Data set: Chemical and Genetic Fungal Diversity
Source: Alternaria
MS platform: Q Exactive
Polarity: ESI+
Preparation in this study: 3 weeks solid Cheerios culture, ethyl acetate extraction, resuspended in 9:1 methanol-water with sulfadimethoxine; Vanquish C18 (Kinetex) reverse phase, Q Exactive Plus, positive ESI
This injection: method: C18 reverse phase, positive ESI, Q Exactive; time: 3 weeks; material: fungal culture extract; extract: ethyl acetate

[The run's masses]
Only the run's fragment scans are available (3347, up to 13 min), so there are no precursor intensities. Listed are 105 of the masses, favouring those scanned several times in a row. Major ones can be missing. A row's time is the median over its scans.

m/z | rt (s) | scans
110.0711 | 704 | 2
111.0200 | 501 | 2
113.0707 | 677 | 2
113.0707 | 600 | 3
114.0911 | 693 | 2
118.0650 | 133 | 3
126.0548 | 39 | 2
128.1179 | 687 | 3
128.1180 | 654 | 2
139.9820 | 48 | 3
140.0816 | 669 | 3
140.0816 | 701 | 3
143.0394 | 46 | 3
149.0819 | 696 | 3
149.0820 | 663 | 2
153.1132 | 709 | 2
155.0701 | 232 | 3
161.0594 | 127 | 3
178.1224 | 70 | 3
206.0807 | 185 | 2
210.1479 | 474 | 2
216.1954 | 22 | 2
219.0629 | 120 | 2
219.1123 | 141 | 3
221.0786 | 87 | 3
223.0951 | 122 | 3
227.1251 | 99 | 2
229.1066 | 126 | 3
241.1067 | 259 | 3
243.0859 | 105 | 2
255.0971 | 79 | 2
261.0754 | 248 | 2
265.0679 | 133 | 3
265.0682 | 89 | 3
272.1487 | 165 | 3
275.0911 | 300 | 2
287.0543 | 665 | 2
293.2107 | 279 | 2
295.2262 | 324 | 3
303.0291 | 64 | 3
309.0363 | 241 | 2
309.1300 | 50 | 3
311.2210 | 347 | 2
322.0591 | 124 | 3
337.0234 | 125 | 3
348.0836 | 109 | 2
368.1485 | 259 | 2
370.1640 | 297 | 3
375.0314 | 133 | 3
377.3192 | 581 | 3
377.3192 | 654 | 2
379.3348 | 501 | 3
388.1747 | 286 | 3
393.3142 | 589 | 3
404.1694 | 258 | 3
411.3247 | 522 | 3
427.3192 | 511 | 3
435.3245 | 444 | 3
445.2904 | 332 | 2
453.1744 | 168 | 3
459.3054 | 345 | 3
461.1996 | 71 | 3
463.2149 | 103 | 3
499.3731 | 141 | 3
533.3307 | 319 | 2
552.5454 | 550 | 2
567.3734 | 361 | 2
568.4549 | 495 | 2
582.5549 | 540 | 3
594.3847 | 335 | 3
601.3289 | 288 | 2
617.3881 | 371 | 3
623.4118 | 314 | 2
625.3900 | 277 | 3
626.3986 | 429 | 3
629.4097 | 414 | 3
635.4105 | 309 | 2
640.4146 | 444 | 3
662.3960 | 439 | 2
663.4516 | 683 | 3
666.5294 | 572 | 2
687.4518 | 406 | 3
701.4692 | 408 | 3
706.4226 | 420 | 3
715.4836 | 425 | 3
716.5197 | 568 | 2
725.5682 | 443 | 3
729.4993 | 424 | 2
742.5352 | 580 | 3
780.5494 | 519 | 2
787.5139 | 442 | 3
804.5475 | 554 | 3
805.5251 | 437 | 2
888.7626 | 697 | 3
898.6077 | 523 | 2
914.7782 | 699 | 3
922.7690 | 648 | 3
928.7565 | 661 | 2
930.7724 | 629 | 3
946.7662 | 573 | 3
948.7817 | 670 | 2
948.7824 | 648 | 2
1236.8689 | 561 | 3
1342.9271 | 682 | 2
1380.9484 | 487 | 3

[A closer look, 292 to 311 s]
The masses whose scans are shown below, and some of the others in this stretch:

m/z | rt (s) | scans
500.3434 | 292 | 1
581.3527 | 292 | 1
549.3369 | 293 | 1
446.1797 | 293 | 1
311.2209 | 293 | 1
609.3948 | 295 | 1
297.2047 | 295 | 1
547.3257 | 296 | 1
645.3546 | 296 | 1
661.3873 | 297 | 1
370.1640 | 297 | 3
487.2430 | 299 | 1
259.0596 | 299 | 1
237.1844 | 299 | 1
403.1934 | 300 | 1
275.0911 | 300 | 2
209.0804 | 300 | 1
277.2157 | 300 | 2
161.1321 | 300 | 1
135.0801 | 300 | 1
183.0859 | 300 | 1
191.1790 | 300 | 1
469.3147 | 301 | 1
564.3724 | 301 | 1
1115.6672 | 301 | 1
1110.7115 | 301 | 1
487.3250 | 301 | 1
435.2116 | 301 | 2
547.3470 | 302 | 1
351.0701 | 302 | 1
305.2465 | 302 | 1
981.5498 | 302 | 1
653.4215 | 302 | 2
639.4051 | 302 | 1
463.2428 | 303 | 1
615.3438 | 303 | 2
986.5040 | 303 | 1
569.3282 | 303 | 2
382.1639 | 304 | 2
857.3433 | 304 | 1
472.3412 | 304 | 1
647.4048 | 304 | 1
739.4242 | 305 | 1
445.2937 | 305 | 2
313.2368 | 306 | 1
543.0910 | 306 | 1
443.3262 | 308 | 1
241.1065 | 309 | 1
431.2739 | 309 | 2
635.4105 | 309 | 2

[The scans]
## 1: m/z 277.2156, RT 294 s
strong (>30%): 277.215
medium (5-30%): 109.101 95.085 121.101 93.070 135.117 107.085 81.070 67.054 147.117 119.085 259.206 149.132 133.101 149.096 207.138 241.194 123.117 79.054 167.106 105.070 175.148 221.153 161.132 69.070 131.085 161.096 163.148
Ion formula C18H29O2+; adduct and structure open. (p = 1.00). Class: Fatty Acyls.
Annotated peaks: 277.215 C18H29O2+ (precursor) | 259.206 C18H27O+ (loss of H2O) | 241.194 C18H25+ (loss of 2 H2O) | 221.153 C14H21O2+ (loss of C4H8) | 207.138 C13H19O2+ (loss of C5H10) | 175.148 C13H19+ | 167.106 C10H15O2+ | 163.148 C12H19+ | 161.132 C12H17+ | 161.096 C11H13O+ | 149.132 C11H17+ | 149.096 C10H13O+ | 147.117 C11H15+ | 135.117 C10H15+ | 133.101 C10H13+ | 131.085 C10H11+ | 123.117 C9H15+ | 121.101 C9H13+ | 119.085 C9H11+ | 109.101 C8H13+ | 107.085 C8H11+ | 105.070 C8H9+ | 95.085 C7H11+ | 93.070 C7H9+ | 81.070 C6H9+ | 79.054 C6H7+ | 69.070 C5H9+ | 67.054 C5H7+

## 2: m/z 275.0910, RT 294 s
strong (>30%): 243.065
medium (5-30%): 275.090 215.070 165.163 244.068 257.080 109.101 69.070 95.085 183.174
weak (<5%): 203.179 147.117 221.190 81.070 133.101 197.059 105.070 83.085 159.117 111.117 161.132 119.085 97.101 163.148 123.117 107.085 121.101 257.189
Ion C15H15O5+, likely [M+H]+ of C15H14O5; structure open. (p = 0.84).
Annotated peaks: 275.090 C15H15O5+ (precursor) | 257.080 C15H13O4+ (loss of H2O) | 243.065 C14H11O4+ (loss of CH4O) | 215.070 C13H11O3+ (loss of C2H4O2) | 95.085 C7H11+ | 81.070 C6H9+ | 69.070 C5H9+

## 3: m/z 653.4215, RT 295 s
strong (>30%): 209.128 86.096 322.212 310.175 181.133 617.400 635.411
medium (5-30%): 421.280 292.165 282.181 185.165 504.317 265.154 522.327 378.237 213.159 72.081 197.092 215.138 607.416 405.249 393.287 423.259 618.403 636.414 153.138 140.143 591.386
Ion C32H57N6O8+, likely [M+H]+ of C32H56N6O8; structure open. (p = 0.78). Class: Carboxylic acids and derivatives.
Annotated peaks: 635.411 C32H55N6O7+ (loss of H2O) | 617.400 C32H53N6O6+ (loss of 2 H2O) | 607.416 C31H55N6O6+ (loss of CH2O2) | 591.386 C30H51N6O6+ (loss of C2H6O2) | 522.327 C26H44N5O6+ | 504.317 C26H42N5O5+ | 423.259 C21H35N4O5+ | 378.237 C20H32N3O4+ | 322.212 C17H28N3O3+ | 310.175 C15H24N3O4+ | 292.165 C15H22N3O3+ | 282.181 C14H24N3O3+ | 265.154 C14H21N2O3+ | 215.138 C10H19N2O3+ | 213.159 C11H21N2O2+ | 209.128 C11H17N2O2+ | 197.092 C9H13N2O3+ | 185.165 C10H21N2O+ | 181.133 C10H17N2O+ | 153.138 C9H17N2+ | 140.143 C9H18N+ | 86.096 C5H12N+ | 72.081 C4H10N+

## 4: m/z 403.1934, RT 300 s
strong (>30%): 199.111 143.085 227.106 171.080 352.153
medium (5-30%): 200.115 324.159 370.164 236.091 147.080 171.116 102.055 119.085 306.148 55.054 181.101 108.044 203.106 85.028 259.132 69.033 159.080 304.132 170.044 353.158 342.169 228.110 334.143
Reads as calcium adduct ion (CaC17H35N2O4S+). (p = 0.54)

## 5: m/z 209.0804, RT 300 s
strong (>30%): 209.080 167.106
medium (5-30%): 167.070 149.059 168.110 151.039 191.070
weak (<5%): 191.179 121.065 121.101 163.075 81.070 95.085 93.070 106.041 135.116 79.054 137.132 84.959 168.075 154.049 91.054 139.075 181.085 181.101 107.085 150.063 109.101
Tentative composition C11H13O4+. (p = 0.83).
Chance of each structure for C11H12O4 [M+H]+: 0.05 2,5-dihydroxy-2,8-dimethyl-3H-chromen-4-one, Cc1ccc(O)c2c1OC(C)(O)CC2=O | 0.04 4-hydroxy-4-(2-hydroxy-5-methoxyphenyl)but-3-en-2-one, COc1ccc(O)c(C(O)=CC(C)=O)c1 | 0.03 Cc1cc(O)cc2c1C(=O)CC(C)(O)O2 (in silico) | 0.88 not listed
Annotated peaks: 209.080 C11H13O4+ (precursor) | 191.070 C11H11O3+ (loss of H2O) | 167.070 C9H11O3+ (loss of C2H2O) | 163.075 C10H11O2+ (loss of CH2O2) | 151.039 C8H7O3+ (loss of C3H6O) | 149.059 C9H9O2+ (loss of C2H4O2) | 121.101 C9H13+ (loss of C2O4) | 121.065 C8H9O+ (loss of C3H4O3) | 95.085 C7H11+ | 93.070 C7H9+ | 81.070 C6H9+ | 79.054 C6H7+

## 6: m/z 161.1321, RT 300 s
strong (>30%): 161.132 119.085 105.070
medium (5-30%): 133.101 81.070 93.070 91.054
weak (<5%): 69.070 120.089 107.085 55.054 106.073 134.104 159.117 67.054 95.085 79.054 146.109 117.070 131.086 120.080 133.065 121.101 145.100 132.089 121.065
Ion formula C12H17+; adduct and structure open. (p = 0.99).
Annotated peaks: 161.132 C12H17+ (precursor) | 133.101 C10H13+ (loss of C2H4) | 119.085 C9H11+ (loss of C3H6) | 107.085 C8H11+ (loss of C4H6) | 105.070 C8H9+ (loss of C4H8) | 93.070 C7H9+ (loss of C5H8) | 91.054 C7H7+ (loss of C5H10) | 81.070 C6H9+ (loss of C6H8) | 69.070 C5H9+ (loss of C7H8) | 55.054 C4H7+

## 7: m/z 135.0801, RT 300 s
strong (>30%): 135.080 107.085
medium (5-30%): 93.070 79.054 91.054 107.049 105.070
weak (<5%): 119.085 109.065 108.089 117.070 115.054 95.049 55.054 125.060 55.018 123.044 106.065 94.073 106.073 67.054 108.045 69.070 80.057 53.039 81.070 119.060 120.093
Ion formula C9H11O+; adduct and structure open. (p = 1.00).
Annotated peaks: 135.080 C9H11O+ (precursor) | 117.070 C9H9+ (loss of H2O) | 109.065 C7H9O+ (loss of C2H2) | 107.085 C8H11+ (loss of CO) | 107.049 C7H7O+ (loss of C2H4) | 105.070 C8H9+ (loss of CH2O) | 95.049 C6H7O+ (loss of C3H4) | 93.070 C7H9+ (loss of C2H2O) | 91.054 C7H7+ (loss of C2H4O) | 79.054 C6H7+ (loss of C3H4O) | 55.054 C4H7+ (loss of C5H4O) | 55.018 C3H3O+ (loss of C6H8)

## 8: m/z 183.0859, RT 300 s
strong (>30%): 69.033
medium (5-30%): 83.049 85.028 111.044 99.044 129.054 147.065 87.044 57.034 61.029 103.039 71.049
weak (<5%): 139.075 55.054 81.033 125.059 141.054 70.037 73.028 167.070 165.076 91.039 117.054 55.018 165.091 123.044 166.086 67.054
Level 3: C6H14O6 | [M+H]+ | Mannitol or isomer | C(O)(CO)C(O)C(O)C(O)CO. Compound class: Organic oxygen compounds / Organooxygen compounds.
Annotated peaks: 165.076 C6H13O5+ (loss of H2O) | 147.065 C6H11O4+ (loss of 2 H2O) | 129.054 C6H9O3+ (loss of 3 H2O) | 117.054 C5H9O3+ | 111.044 C6H7O2+ | 103.039 C4H7O3+ | 99.044 C5H7O2+ | 91.039 C3H7O3+ (loss of C3H8O3) | 87.044 C4H7O2+ | 85.028 C4H5O2+ | 83.049 C5H7O+ | 81.033 C5H5O+ | 73.028 C3H5O2+ | 71.049 C4H7O+ | 69.033 C4H5O+ | 67.054 C5H7+ | 61.029 C2H5O2+ | 57.034 C3H5O+ | 55.054 C4H7+ | 55.018 C3H3O+

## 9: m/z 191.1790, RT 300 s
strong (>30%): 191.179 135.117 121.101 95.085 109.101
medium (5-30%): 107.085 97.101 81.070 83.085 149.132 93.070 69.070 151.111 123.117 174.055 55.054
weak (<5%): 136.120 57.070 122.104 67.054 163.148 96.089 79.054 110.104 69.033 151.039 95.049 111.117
Ion formula C14H23+; adduct and structure open. (p = 1.00).
Annotated peaks: 191.179 C14H23+ (precursor) | 149.132 C11H17+ (loss of C3H6) | 135.117 C10H15+ (loss of C4H8) | 123.117 C9H15+ (loss of C5H8) | 121.101 C9H13+ (loss of C5H10) | 109.101 C8H13+ (loss of C6H10) | 107.085 C8H11+ (loss of C6H12) | 97.101 C7H13+ (loss of C7H10) | 95.085 C7H11+ (loss of C7H12) | 93.070 C7H9+ (loss of C7H14) | 83.085 C6H11+ | 81.070 C6H9+ | 69.070 C5H9+ | 67.054 C5H7+ | 57.070 C4H9+ | 55.054 C4H7+

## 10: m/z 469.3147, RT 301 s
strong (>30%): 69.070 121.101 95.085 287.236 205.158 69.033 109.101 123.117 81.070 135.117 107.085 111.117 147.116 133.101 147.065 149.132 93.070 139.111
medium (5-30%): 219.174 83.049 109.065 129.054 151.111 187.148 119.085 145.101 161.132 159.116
Tentative composition C26H45O7+. (p = 0.76).
Annotated peaks: 287.236 C20H31O+ | 219.174 C15H23O+ | 205.158 C14H21O+ | 187.148 C14H19+ | 161.132 C12H17+ | 159.116 C12H15+ | 151.111 C10H15O+ | 149.132 C11H17+ | 147.116 C11H15+ | 147.065 C6H11O4+ | 145.101 C11H13+ | 139.111 C9H15O+ | 135.117 C10H15+ | 133.101 C10H13+ | 129.054 C6H9O3+ | 123.117 C9H15+ | 121.101 C9H13+ | 119.085 C9H11+ | 111.117 C8H15+ | 109.101 C8H13+ | 109.065 C7H9O+ | 107.085 C8H11+ | 95.085 C7H11+ | 93.070 C7H9+ | 83.049 C5H7O+ | 81.070 C6H9+ | 69.070 C5H9+ | 69.033 C4H5O+

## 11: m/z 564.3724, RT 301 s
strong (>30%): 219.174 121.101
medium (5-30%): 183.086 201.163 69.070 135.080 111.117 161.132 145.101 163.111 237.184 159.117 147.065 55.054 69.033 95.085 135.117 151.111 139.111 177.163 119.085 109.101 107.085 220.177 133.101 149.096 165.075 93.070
Ion C28H54NO10+, likely [M+NH4]+ of C28H50O10; structure open. (p = 0.99). Class: Prenol lipids.
Annotated peaks: 237.184 C15H25O2+ | 219.174 C15H23O+ | 201.163 C15H21+ | 183.086 C6H15O6+ | 177.163 C13H21+ | 165.075 C6H13O5+ | 163.111 C11H15O+ | 161.132 C12H17+ | 159.117 C12H15+ | 151.111 C10H15O+ | 149.096 C10H13O+ | 147.065 C6H11O4+ | 145.101 C11H13+ | 139.111 C9H15O+ | 135.117 C10H15+ | 135.080 C9H11O+ | 133.101 C10H13+ | 121.101 C9H13+ | 119.085 C9H11+ | 111.117 C8H15+ | 109.101 C8H13+ | 107.085 C8H11+ | 95.085 C7H11+ | 93.070 C7H9+ | 69.070 C5H9+ | 69.033 C4H5O+ | 55.054 C4H7+

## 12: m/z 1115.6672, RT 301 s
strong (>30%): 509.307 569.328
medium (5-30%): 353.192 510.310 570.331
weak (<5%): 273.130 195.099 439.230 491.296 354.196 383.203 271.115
Appears at about the same time as scan 11, and together they fit one molecule, C28H50O10, as [M+NH4]+ there and [2M+Na]+ here. So this ion is probably C56H100NaO20+.
Annotated peaks: 509.307 C26H46NaO8+ | 353.192 C17H30NaO6+

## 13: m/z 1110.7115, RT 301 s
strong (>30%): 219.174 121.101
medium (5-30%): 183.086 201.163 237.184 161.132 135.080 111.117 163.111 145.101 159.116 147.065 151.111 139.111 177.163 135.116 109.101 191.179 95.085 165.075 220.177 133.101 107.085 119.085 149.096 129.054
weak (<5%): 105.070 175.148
Elutes with scan 11, and together they fit one molecule, C28H50O10, as [M+NH4]+ there and [2M+NH4]+ here. That would make the ion C56H104NO20+.
Annotated peaks: 237.184 C15H25O2+ | 219.174 C15H23O+ | 201.163 C15H21+ | 191.179 C14H23+ | 183.086 C6H15O6+ | 177.163 C13H21+ | 175.148 C13H19+ | 165.075 C6H13O5+ | 163.111 C11H15O+ | 161.132 C12H17+ | 159.116 C12H15+ | 151.111 C10H15O+ | 149.096 C10H13O+ | 147.065 C6H11O4+ | 145.101 C11H13+ | 139.111 C9H15O+ | 135.116 C10H15+ | 135.080 C9H11O+ | 133.101 C10H13+ | 129.054 C6H9O3+ | 121.101 C9H13+ | 119.085 C9H11+ | 111.117 C8H15+ | 109.101 C8H13+ | 107.085 C8H11+ | 105.070 C8H9+ | 95.085 C7H11+

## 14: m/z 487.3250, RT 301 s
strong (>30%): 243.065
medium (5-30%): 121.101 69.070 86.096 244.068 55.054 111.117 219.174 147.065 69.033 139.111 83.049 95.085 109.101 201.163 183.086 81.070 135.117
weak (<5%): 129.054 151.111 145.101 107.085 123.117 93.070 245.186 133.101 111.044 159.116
Low-mass fragments fit 139.111 C9H15O+, 135.117 C10H15+, 121.101 C9H13+, 111.117 C8H15+, 109.101 C8H13+, 95.085 C7H11+, 86.096 C5H12N+, 83.049 C5H7O+, 81.070 C6H9+, 69.070 C5H9+, 69.033 C4H5O+, 55.054 C4H7+.

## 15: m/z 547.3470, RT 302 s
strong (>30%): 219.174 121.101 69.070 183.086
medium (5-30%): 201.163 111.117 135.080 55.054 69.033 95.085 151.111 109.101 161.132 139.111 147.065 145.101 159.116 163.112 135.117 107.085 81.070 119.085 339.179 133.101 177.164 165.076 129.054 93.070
Elutes with scan 11, and together they fit one molecule, C28H50O10, as [M+NH4]+ there and [M+H]+ here. So this ion is probably C28H51O10+.
Annotated peaks: 219.174 C15H23O+ | 201.163 C15H21+ | 183.086 C6H15O6+ | 177.164 C13H21+ | 165.076 C6H13O5+ | 163.112 C11H15O+ | 161.132 C12H17+ | 159.116 C12H15+ | 151.111 C10H15O+ | 147.065 C6H11O4+ | 145.101 C11H13+ | 139.111 C9H15O+ | 135.117 C10H15+ | 135.080 C9H11O+ | 133.101 C10H13+ | 129.054 C6H9O3+ | 121.101 C9H13+ | 119.085 C9H11+ | 111.117 C8H15+ | 109.101 C8H13+ | 107.085 C8H11+ | 95.085 C7H11+ | 93.070 C7H9+ | 81.070 C6H9+ | 69.070 C5H9+ | 69.033 C4H5O+ | 55.054 C4H7+

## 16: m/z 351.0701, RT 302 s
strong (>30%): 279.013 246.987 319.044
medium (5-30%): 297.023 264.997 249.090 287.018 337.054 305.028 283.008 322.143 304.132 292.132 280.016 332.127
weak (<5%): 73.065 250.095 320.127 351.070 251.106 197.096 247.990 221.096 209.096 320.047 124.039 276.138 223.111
Precursor loses CH4O to 319.044, C2H6O to 305.028, C5H8 to 283.008. Ranked ion formulas (unconfirmed): C16H15O9+ 0.89. The first would be C16H14O9 as [M+H]+. Under C16H15O9+: assigned ions: 337.054 C15H13O9+, 319.044 C15H11O8+, 305.028 C14H9O8+, 297.023 C12H9O9+, 283.008 C11H7O9+, 279.013 C12H7O8+, 73.065 C4H9O+.

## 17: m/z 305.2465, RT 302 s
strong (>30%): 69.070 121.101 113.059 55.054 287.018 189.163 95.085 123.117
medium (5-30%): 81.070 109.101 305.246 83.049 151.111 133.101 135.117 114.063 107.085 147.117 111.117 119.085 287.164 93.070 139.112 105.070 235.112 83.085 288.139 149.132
Ion formula C20H33O2+; adduct and structure open. (p = 1.00).
Annotated peaks: 305.246 C20H33O2+ (precursor) | 189.163 C14H21+ | 151.111 C10H15O+ | 149.132 C11H17+ | 147.117 C11H15+ | 139.112 C9H15O+ | 135.117 C10H15+ | 133.101 C10H13+ | 123.117 C9H15+ | 121.101 C9H13+ | 119.085 C9H11+ | 113.059 C6H9O2+ | 111.117 C8H15+ | 109.101 C8H13+ | 107.085 C8H11+ | 105.070 C8H9+ | 95.085 C7H11+ | 93.070 C7H9+ | 83.085 C6H11+ | 83.049 C5H7O+ | 81.070 C6H9+ | 69.070 C5H9+ | 55.054 C4H7+

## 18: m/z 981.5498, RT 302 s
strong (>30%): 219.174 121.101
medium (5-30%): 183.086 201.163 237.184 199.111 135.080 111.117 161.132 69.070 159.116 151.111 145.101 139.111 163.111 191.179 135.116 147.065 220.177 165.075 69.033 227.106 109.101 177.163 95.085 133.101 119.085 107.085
Low-mass fragments fit 165.075 C6H13O5+, 163.111 C11H15O+, 161.132 C12H17+, 159.116 C12H15+, 151.111 C10H15O+, 145.101 C11H13+, 139.111 C9H15O+, 135.116 C10H15+, 135.080 C9H11O+, 133.101 C10H13+, 121.101 C9H13+, 119.085 C9H11+, 111.117 C8H15+, 109.101 C8H13+, 107.085 C8H11+, 95.085 C7H11+, 69.070 C5H9+, 69.033 C4H5O+.

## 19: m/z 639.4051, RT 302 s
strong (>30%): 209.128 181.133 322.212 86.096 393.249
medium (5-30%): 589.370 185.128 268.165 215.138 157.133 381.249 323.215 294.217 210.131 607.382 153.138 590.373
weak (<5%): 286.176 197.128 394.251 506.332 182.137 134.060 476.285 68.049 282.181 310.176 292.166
Tentative composition C31H55N6O8+. (p = 0.68).
Annotated peaks: 607.382 C30H51N6O7+ (loss of CH4O) | 589.370 C30H49N6O6+ | 322.212 C17H28N3O3+ | 294.217 C16H28N3O2+ | 286.176 C13H24N3O4+ | 268.165 C13H22N3O3+ | 215.138 C10H19N2O3+ | 209.128 C11H17N2O2+ | 197.128 C10H17N2O2+ | 185.128 C9H17N2O2+ | 181.133 C10H17N2O+ | 157.133 C8H17N2O+ | 153.138 C9H17N2+ | 86.096 C5H12N+

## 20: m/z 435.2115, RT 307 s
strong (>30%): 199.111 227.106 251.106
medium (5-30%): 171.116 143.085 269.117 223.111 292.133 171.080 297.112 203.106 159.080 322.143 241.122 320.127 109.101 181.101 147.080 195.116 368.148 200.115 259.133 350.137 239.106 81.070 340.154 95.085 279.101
Low-mass fragments fit 171.116 C13H15+, 143.085 C11H11+, 109.101 C8H13+, 95.085 C7H11+, 81.070 C6H9+. Ranked ion formulas (unconfirmed): C22H31N2O7+ 0.47.

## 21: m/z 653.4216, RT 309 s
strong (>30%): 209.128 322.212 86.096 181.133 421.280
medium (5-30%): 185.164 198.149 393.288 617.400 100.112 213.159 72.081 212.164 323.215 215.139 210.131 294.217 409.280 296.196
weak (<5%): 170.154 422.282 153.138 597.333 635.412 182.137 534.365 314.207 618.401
Precursor loses 2 H2O to 617.400. Low-mass fragments fit 100.112 C6H14N+, 86.096 C5H12N+, 72.081 C4H10N+. Commonly read as 86.096 (leucine or isoleucine immonium), though other structures fit.

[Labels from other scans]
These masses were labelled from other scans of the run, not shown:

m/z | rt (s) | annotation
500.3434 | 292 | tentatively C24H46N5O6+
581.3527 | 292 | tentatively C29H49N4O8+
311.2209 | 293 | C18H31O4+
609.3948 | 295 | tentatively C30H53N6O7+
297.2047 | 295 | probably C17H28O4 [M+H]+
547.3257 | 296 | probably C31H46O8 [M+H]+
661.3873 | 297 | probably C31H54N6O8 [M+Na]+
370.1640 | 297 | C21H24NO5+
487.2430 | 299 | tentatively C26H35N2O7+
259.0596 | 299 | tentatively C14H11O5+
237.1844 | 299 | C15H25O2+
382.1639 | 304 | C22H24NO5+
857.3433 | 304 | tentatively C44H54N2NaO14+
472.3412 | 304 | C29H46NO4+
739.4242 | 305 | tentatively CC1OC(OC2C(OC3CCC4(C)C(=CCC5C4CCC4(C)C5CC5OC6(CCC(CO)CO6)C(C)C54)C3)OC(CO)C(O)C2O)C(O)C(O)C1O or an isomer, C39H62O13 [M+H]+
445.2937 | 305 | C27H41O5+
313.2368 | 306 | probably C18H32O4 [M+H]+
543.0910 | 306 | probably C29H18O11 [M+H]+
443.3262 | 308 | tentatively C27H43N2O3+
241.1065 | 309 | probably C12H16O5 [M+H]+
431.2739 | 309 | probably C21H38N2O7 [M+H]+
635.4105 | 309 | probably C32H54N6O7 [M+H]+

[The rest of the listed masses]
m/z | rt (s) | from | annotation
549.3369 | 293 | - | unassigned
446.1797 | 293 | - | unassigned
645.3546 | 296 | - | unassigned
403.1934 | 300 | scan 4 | probably a calcium adduct ion
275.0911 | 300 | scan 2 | probably C15H14O5 [M+H]+
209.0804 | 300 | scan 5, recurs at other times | tentatively C11H13O4+ (perhaps background, or a peak's tail)
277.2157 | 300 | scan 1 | C18H29O2+
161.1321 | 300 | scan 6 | C12H17+
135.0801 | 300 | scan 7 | C9H11O+
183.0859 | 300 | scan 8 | tentatively Mannitol or an isomer, C6H14O6 [M+H]+
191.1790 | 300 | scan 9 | C14H23+
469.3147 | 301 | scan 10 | tentatively C26H45O7+
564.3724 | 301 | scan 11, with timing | probably [M+NH4]+ of the molecule that gives 547.3470 (C28H50O10)
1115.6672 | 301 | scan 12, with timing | probably [2M+Na]+ of the molecule that gives 547.3470 (C28H50O10)
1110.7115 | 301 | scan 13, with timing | probably [2M+NH4]+ of the molecule that gives 547.3470 (C28H50O10)
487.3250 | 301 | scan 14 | unassigned
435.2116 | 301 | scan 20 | unassigned
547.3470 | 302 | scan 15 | probably C28H50O10 [M+H]+
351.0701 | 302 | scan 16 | unassigned
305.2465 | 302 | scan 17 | C20H33O2+
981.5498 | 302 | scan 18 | unassigned
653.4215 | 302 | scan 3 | probably C32H56N6O8 [M+H]+
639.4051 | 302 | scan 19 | tentatively C31H55N6O8+
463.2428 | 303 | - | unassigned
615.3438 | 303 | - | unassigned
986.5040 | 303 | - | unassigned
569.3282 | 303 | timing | probably [M+Na]+ of the molecule that gives 547.3470 (C28H50O10)
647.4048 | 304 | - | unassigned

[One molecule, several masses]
- At 302 s, 5 masses probably come from one molecule, C28H50O10: 547.3470 [M+H]+, 569.3282 [M+Na]+, 564.3724 [M+NH4]+, 1115.6672 [2M+Na]+ and 1110.7115 [2M+NH4]+.